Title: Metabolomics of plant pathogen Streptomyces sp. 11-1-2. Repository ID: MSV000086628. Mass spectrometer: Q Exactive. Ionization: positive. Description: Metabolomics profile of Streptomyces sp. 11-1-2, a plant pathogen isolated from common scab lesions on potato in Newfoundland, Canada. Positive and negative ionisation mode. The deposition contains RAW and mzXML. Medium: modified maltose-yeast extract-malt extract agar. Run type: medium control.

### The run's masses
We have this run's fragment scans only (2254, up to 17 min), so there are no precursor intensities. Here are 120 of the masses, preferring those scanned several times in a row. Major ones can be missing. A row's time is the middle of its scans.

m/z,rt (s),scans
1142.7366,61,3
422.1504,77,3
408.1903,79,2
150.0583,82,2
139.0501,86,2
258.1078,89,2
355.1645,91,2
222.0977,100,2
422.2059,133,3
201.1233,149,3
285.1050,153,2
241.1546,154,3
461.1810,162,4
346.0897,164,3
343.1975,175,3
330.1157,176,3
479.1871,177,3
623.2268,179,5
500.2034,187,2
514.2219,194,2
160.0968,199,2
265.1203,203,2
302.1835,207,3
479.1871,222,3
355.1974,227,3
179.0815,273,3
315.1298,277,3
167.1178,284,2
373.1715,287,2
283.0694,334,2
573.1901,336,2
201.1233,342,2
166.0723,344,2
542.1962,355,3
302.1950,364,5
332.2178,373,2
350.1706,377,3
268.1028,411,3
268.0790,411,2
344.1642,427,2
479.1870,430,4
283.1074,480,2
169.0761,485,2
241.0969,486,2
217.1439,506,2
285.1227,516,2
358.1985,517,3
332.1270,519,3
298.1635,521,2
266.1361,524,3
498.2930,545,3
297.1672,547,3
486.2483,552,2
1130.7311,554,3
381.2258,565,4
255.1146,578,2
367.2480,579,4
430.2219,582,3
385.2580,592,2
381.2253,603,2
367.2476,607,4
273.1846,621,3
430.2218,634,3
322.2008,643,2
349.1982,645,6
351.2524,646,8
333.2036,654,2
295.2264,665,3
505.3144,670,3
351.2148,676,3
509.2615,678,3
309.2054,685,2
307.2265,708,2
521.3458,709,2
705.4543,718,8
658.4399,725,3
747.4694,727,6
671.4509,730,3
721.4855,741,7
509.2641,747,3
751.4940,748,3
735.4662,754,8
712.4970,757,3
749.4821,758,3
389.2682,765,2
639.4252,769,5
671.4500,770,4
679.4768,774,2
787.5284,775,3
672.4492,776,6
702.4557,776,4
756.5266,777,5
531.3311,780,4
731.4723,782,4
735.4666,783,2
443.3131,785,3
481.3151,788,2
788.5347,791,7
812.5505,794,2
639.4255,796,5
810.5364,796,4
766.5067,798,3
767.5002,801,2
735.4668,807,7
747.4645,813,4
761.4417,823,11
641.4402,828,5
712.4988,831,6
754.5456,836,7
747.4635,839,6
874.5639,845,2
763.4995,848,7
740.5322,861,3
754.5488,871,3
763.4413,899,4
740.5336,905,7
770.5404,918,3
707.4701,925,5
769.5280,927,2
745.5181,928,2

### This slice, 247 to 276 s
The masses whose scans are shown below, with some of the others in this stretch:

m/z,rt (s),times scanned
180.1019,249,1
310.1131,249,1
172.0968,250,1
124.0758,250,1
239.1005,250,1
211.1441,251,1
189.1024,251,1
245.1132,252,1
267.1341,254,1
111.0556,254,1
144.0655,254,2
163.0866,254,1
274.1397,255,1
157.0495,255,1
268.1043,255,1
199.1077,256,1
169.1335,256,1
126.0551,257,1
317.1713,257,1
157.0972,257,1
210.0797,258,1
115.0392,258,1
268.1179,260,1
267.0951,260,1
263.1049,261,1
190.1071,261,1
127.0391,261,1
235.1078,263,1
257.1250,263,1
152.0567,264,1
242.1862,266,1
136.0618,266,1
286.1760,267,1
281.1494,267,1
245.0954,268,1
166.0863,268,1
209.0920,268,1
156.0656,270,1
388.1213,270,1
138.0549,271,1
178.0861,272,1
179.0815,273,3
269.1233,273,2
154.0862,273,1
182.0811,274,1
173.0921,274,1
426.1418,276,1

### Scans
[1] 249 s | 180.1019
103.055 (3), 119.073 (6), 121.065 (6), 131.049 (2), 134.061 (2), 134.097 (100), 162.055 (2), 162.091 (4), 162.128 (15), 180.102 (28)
Neutral losses: CH2O2 to 134.097. Tentatively N-Methylphenylalanine, CNC(Cc1ccccc1)C(=O)O (C10H13NO2, [M+H]+). Likely class: Carboxylic acids and derivatives.
Possible structures for C10H13NO2 [M+H]+ (probability): N-Methylphenylalanine, CNC(Cc1ccccc1)C(=O)O: 0.58 | not listed: 0.42

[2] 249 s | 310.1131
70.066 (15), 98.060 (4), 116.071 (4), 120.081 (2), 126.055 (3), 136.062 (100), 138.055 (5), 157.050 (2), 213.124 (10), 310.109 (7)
Tentative composition C11H20NO9+. This ion alone may not settle the call.

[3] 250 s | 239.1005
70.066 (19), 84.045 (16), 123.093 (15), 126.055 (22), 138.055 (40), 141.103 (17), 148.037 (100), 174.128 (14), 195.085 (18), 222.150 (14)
Neutral losses: C3H9NO2 to 148.037. Tentatively 2,5-Bis(acetylamino)pentanoic acid, CC(=O)NCCCC(NC(C)=O)C(=O)O (C9H16N2O4, [M+Na]+).
Possible structures for C9H16N2O4 [M+Na]+ (probability): 2,5-Bis(acetylamino)pentanoic acid, CC(=O)NCCCC(NC(C)=O)C(=O)O: 0.58 | not listed: 0.42

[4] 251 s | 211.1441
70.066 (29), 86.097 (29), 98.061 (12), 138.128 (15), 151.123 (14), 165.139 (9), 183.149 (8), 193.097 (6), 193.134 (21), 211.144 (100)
Neutral losses: H2O to 193.134, CO to 183.149, CH2O2 to 165.139, C2H4O2 to 151.123. Likely Cyclo(proline-leucine), CC(C)CC1NC(=O)C2CCCN2C1=O or a close isomer (C11H18N2O2, [M+H]+).

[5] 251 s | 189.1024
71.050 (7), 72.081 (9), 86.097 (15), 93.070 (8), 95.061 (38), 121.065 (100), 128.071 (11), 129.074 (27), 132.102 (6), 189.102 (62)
Ion formula C11H13N2O+; adduct and structure open.

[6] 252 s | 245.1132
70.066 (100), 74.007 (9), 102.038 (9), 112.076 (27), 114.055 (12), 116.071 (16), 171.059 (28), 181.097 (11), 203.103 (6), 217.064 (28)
C10H17N2O5+; most likely C10H16N2O5 as [M+H]+. No structure assigned. Likely class: Carboxylic acids and derivatives.
Possible structures for C10H16N2O5 [M+H]+ (probability): CC(=O)N1CCCC1C(=O)NC(CO)C(=O)O (in silico): 0.09 | Prolylglutamic acid, O=C(O)CCC(NC(=O)C1CCCN1)C(=O)O: 0.03 | not listed: 0.88

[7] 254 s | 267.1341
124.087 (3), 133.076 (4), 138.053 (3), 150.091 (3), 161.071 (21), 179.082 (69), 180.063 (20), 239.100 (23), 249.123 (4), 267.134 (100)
Tentative composition C13H19N2O4+.

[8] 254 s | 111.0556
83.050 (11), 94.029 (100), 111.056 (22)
C5H7N2O+; most likely C5H6N2O as [M+H]+. No structure assigned.

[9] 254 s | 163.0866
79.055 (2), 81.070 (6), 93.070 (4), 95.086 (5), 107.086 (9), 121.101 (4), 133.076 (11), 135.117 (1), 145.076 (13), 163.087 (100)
Ion formula C9H11N2O+; adduct and structure open.

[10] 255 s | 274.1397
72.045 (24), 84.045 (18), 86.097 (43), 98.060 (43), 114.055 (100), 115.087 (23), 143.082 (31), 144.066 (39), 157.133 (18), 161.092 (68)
C11H20N3O5+; most likely C11H19N3O5 as [M+H]+. No structure assigned.
Possible structures for C11H19N3O5 [M+H]+ (probability): CNC(=O)CCC(NC(=O)CCNC(C)=O)C(=O)O (in silico): 0.13 | CC(=O)NC(C)C(=O)NC(C)C(=O)NC(C)C(=O)O: 0.12 | not listed: 0.75

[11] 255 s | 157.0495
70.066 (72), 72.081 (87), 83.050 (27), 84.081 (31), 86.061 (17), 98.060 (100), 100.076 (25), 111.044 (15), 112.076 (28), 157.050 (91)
Neutral losses: CH2O2 to 111.044, C2H2O3 to 83.050. Low-mass fragments fit 111.044 C6H7O2+, 83.050 C5H7O+.

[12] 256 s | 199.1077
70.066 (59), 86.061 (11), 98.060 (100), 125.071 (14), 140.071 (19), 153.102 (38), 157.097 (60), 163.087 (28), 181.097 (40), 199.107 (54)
Ion formula C9H15N2O3+; adduct and structure open.

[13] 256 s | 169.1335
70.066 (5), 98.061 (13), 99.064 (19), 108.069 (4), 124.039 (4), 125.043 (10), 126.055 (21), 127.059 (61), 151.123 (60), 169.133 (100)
Neutral losses: H2O to 151.123. C9H17N2O+; most likely C9H16N2O as [M+H]+. No structure assigned.

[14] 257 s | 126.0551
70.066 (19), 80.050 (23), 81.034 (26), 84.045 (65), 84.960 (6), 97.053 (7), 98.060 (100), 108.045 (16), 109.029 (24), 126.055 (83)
Ion formula C6H8NO2+; adduct and structure open.

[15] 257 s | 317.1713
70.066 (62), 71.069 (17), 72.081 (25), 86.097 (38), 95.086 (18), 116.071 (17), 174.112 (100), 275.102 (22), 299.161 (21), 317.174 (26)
Neutral losses: H2O to 299.161. Low-mass fragments fit 174.112 C8H16NO3+, 116.071 C5H10NO2+, 95.086 C7H11+, 86.097 C5H12N+.

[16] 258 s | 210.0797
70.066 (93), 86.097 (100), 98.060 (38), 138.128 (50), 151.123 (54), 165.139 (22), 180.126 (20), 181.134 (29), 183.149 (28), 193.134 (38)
Tentative composition C7H16NO4S+. Some main peaks are unassigned, so the spectrum may be mixed.

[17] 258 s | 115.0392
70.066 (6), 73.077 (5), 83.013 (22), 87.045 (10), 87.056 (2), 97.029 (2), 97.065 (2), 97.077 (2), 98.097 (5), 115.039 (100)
Neutral losses: H2O to 97.029, CO to 87.045, CH4O to 83.013. Low-mass fragments fit 97.029 C5H5O2+, 87.045 C4H7O2+, 83.013 C4H3O2+.

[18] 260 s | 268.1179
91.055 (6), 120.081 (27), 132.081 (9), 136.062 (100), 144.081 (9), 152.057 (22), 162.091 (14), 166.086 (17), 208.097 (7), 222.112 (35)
Neutral losses: CH2O2 to 222.112. C13H18NO5+; most likely C13H17NO5 as [M+H]+. No structure assigned.

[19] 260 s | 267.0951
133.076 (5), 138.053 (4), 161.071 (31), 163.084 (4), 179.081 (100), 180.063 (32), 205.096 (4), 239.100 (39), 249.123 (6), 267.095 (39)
Ion formula C10H16N2NaO5+; adduct and structure open. This ion alone may not settle the call.

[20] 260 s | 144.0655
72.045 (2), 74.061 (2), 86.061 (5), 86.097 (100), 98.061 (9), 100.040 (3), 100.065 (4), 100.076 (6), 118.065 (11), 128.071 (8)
Ion formula C6H10NO3+; adduct and structure open. Some main peaks are unassigned, so the spectrum may be mixed.

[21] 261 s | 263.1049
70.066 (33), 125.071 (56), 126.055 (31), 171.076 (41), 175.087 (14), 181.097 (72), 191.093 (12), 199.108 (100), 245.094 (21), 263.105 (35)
C10H19N2O4S+; most likely C10H18N2O4S as [M+H]+. No structure assigned. Likely class: Carboxylic acids and derivatives.
Possible structures for C10H18N2O4S [M+H]+ (probability): CS(=O)CCC(N)C(=O)N1CCCC1C(=O)O (in silico): 0.15 | not listed: 0.85

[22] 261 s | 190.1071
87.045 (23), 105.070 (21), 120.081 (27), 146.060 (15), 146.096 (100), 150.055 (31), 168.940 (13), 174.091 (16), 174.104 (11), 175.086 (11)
Low-mass fragments fit 87.045 C4H7O2+.

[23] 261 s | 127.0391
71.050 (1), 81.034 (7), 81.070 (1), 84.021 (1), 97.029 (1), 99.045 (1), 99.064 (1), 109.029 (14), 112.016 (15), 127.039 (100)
Ion formula C6H7O3+; adduct and structure open.

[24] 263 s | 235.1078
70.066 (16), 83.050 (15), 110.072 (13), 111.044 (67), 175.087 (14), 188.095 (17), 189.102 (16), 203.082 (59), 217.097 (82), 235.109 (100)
C12H15N2O3+; most likely C12H14N2O3 as [M+H]+. No structure assigned.
Possible structures for C12H14N2O3 [M+H]+ (probability): COc1ncccc1NCc1ccc(CO)o1: 0.44 | OCc1ccc(CNc2cnccc2CO)o1: 0.07 | not listed: 0.49

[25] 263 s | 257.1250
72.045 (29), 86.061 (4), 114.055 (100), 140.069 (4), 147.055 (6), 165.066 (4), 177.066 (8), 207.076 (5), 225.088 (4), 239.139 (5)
Tentative composition C10H17N4O4+.

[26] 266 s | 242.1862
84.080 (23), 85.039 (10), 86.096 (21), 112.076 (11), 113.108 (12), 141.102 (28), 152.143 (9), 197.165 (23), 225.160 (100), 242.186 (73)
C12H24N3O2+; most likely C12H23N3O2 as [M+H]+. No structure assigned.
Possible structures for C12H23N3O2 [M+H]+ (probability): 3-(4-aminobutyl)-6-(2-methylpropyl)piperazine-2,5-dione, CC(C)CC1NC(=O)C(CCCCN)NC1=O: 0.40 | 3-(4-aminobutyl)-6-[(2S)-butan-2-yl]piperazine-2,5-dione, CCC(C)C1NC(=O)C(CCCCN)NC1=O (in silico): 0.10 | not listed: 0.50

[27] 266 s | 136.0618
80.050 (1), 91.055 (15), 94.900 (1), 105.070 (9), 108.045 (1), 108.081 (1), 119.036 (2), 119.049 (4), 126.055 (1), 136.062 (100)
Neutral losses: NH3 to 119.036. Ion formula C5H6N5+; adduct and structure open.

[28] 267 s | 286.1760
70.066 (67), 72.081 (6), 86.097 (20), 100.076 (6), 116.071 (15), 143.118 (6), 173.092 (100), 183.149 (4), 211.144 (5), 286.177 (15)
Tentatively Ile-Pro-Gly, CCC(C)C(N)C(=O)N1CCCC1C(=O)NCC(=O)O or a related isomer (C13H23N3O4, [M+H]+). Likely class: Carboxylic acids and derivatives.

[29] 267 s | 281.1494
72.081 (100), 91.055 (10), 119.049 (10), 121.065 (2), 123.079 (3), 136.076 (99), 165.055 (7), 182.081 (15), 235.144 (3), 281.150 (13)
Tentatively Val-Tyr, CC(C)C(N)C(=O)NC(Cc1ccc(O)cc1)C(=O)O or a related isomer (C14H20N2O4, [M+H]+). Likely class: Carboxylic acids and derivatives.
Possible structures for C14H20N2O4 [M+H]+ (probability): Val-Tyr, CC(C)C(N)C(=O)NC(Cc1ccc(O)cc1)C(=O)O: 0.22 | Tyrosyl-Valine, CC(C)C(NC(=O)C(N)Cc1ccc(O)cc1)C(=O)O: 0.05 | not listed: 0.73

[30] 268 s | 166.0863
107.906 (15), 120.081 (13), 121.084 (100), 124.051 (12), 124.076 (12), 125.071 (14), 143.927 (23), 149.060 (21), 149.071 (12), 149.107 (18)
Neutral losses: NH3 to 149.060, C2H2O to 124.076, CH2O2 to 120.081. C9H12NO2+; most likely C9H11NO2 as [M+H]+. No structure assigned. Some main peaks are unassigned, so the spectrum may be mixed.

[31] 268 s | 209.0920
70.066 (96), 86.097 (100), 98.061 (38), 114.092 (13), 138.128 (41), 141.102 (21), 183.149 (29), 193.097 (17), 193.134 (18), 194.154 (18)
Tentative composition C10H13N2O3+.

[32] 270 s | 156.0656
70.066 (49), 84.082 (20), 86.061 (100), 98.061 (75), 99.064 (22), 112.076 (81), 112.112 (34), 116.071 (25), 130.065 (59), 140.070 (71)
Ion formula C7H10NO3+; adduct and structure open.

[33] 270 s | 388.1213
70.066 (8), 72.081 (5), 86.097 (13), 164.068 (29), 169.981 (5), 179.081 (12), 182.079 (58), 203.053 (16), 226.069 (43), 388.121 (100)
Neutral losses: C6H10O5 to 226.069. C14H23NNaO10+; most likely C14H23NO10 as [M+Na]+. No structure assigned.

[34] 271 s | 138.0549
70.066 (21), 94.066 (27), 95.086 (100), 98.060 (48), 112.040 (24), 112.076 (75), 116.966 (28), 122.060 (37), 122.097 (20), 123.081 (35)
Neutral losses: CO2 to 94.066. Tentative composition C7H8NO2+. Some main peaks are unassigned, so the spectrum may be mixed.

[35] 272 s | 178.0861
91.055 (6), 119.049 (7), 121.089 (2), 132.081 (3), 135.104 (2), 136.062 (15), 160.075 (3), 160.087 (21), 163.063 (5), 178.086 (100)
Neutral losses: H2O to 160.075, CH2O2 to 132.081. C10H12NO2+; most likely C10H11NO2 as [M+H]+. No structure assigned.

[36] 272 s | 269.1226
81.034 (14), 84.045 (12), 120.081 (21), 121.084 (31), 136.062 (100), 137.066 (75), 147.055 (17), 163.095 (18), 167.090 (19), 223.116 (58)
Low-mass fragments fit 147.055 C8H7N2O+, 136.062 C5H6N5+, 84.045 C4H6NO+.

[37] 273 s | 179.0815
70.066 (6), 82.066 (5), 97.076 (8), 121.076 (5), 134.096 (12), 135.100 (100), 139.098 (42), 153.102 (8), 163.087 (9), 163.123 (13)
Tentative composition C9H11N2O2+. Some main peaks are unassigned, so the spectrum may be mixed.

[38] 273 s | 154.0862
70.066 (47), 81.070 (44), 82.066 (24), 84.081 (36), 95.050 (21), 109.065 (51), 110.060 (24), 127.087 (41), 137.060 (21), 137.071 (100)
Neutral losses: NH3 to 137.060, CH3NO to 109.065. Ion formula C8H12NO2+; adduct and structure open.

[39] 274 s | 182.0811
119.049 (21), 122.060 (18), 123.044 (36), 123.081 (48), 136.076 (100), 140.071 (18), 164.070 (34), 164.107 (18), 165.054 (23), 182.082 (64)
Ion formula C9H12NO3+; adduct and structure open.

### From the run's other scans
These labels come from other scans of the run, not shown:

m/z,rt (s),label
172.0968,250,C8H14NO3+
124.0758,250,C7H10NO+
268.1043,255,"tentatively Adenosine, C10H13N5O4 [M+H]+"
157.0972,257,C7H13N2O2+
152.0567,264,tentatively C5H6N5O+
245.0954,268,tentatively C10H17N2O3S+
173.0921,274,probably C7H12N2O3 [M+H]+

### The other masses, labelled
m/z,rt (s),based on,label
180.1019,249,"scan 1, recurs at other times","tentatively N-Methylphenylalanine, C10H13NO2 [M+H]+ (perhaps background, or a peak's tail)"
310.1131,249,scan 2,tentatively C11H20NO9+
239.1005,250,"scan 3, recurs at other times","tentatively 2,5-Bis(acetylamino)pentanoic acid, C9H16N2O4 [M+Na]+ (perhaps background, or a peak's tail)"
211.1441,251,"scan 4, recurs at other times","likely Cyclo(proline-leucine) or an isomer, C11H18N2O2 [M+H]+ (perhaps background, or a peak's tail)"
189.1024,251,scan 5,C11H13N2O+
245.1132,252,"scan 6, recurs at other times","probably C10H16N2O5 [M+H]+ (perhaps background, or a peak's tail)"
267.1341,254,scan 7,tentatively C13H19N2O4+
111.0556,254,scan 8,probably C5H6N2O [M+H]+
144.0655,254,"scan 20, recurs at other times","probably C6H10NO3+ (the spectrum may be mixed) (perhaps background, or a peak's tail)"
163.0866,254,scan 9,C9H11N2O+
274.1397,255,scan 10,probably C11H19N3O5 [M+H]+
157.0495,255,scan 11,unassigned
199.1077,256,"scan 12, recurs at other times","C9H15N2O3+ (perhaps background, or a peak's tail)"
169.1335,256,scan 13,probably C9H16N2O [M+H]+
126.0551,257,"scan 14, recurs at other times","C6H8NO2+ (perhaps background, or a peak's tail)"
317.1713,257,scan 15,unassigned
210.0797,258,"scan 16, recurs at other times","tentatively C7H16NO4S+ (the spectrum may be mixed) (perhaps background, or a peak's tail)"
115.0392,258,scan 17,unassigned
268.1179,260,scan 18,probably C13H17NO5 [M+H]+
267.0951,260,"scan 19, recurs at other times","probably C10H16N2NaO5+ (perhaps background, or a peak's tail)"
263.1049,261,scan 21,probably C10H18N2O4S [M+H]+
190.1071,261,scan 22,unassigned
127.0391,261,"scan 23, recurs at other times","C6H7O3+ (perhaps background, or a peak's tail)"
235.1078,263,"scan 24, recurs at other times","probably C12H14N2O3 [M+H]+ (perhaps background, or a peak's tail)"
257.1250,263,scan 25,tentatively C10H17N4O4+
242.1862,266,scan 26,probably C12H23N3O2 [M+H]+
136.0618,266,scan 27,probably C5H6N5+
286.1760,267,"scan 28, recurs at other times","tentatively Ile-Pro-Gly or an isomer, C13H23N3O4 [M+H]+ (perhaps background, or a peak's tail)"
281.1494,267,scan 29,"tentatively Val-Tyr or an isomer, C14H20N2O4 [M+H]+"
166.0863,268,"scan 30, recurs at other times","probably C9H11NO2 [M+H]+ (the spectrum may be mixed) (perhaps background, or a peak's tail)"
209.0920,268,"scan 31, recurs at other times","tentatively C10H13N2O3+ (perhaps background, or a peak's tail)"
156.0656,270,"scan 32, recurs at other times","C7H10NO3+ (perhaps background, or a peak's tail)"
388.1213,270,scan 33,probably C14H23NO10 [M+Na]+
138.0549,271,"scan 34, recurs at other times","tentatively C7H8NO2+ (the spectrum may be mixed) (perhaps background, or a peak's tail)"
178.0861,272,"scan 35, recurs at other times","probably C10H11NO2 [M+H]+ (perhaps background, or a peak's tail)"
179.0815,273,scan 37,tentatively C9H11N2O2+ (the spectrum may be mixed)
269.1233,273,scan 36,unassigned
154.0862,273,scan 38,C8H12NO2+
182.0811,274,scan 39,C9H12NO3+
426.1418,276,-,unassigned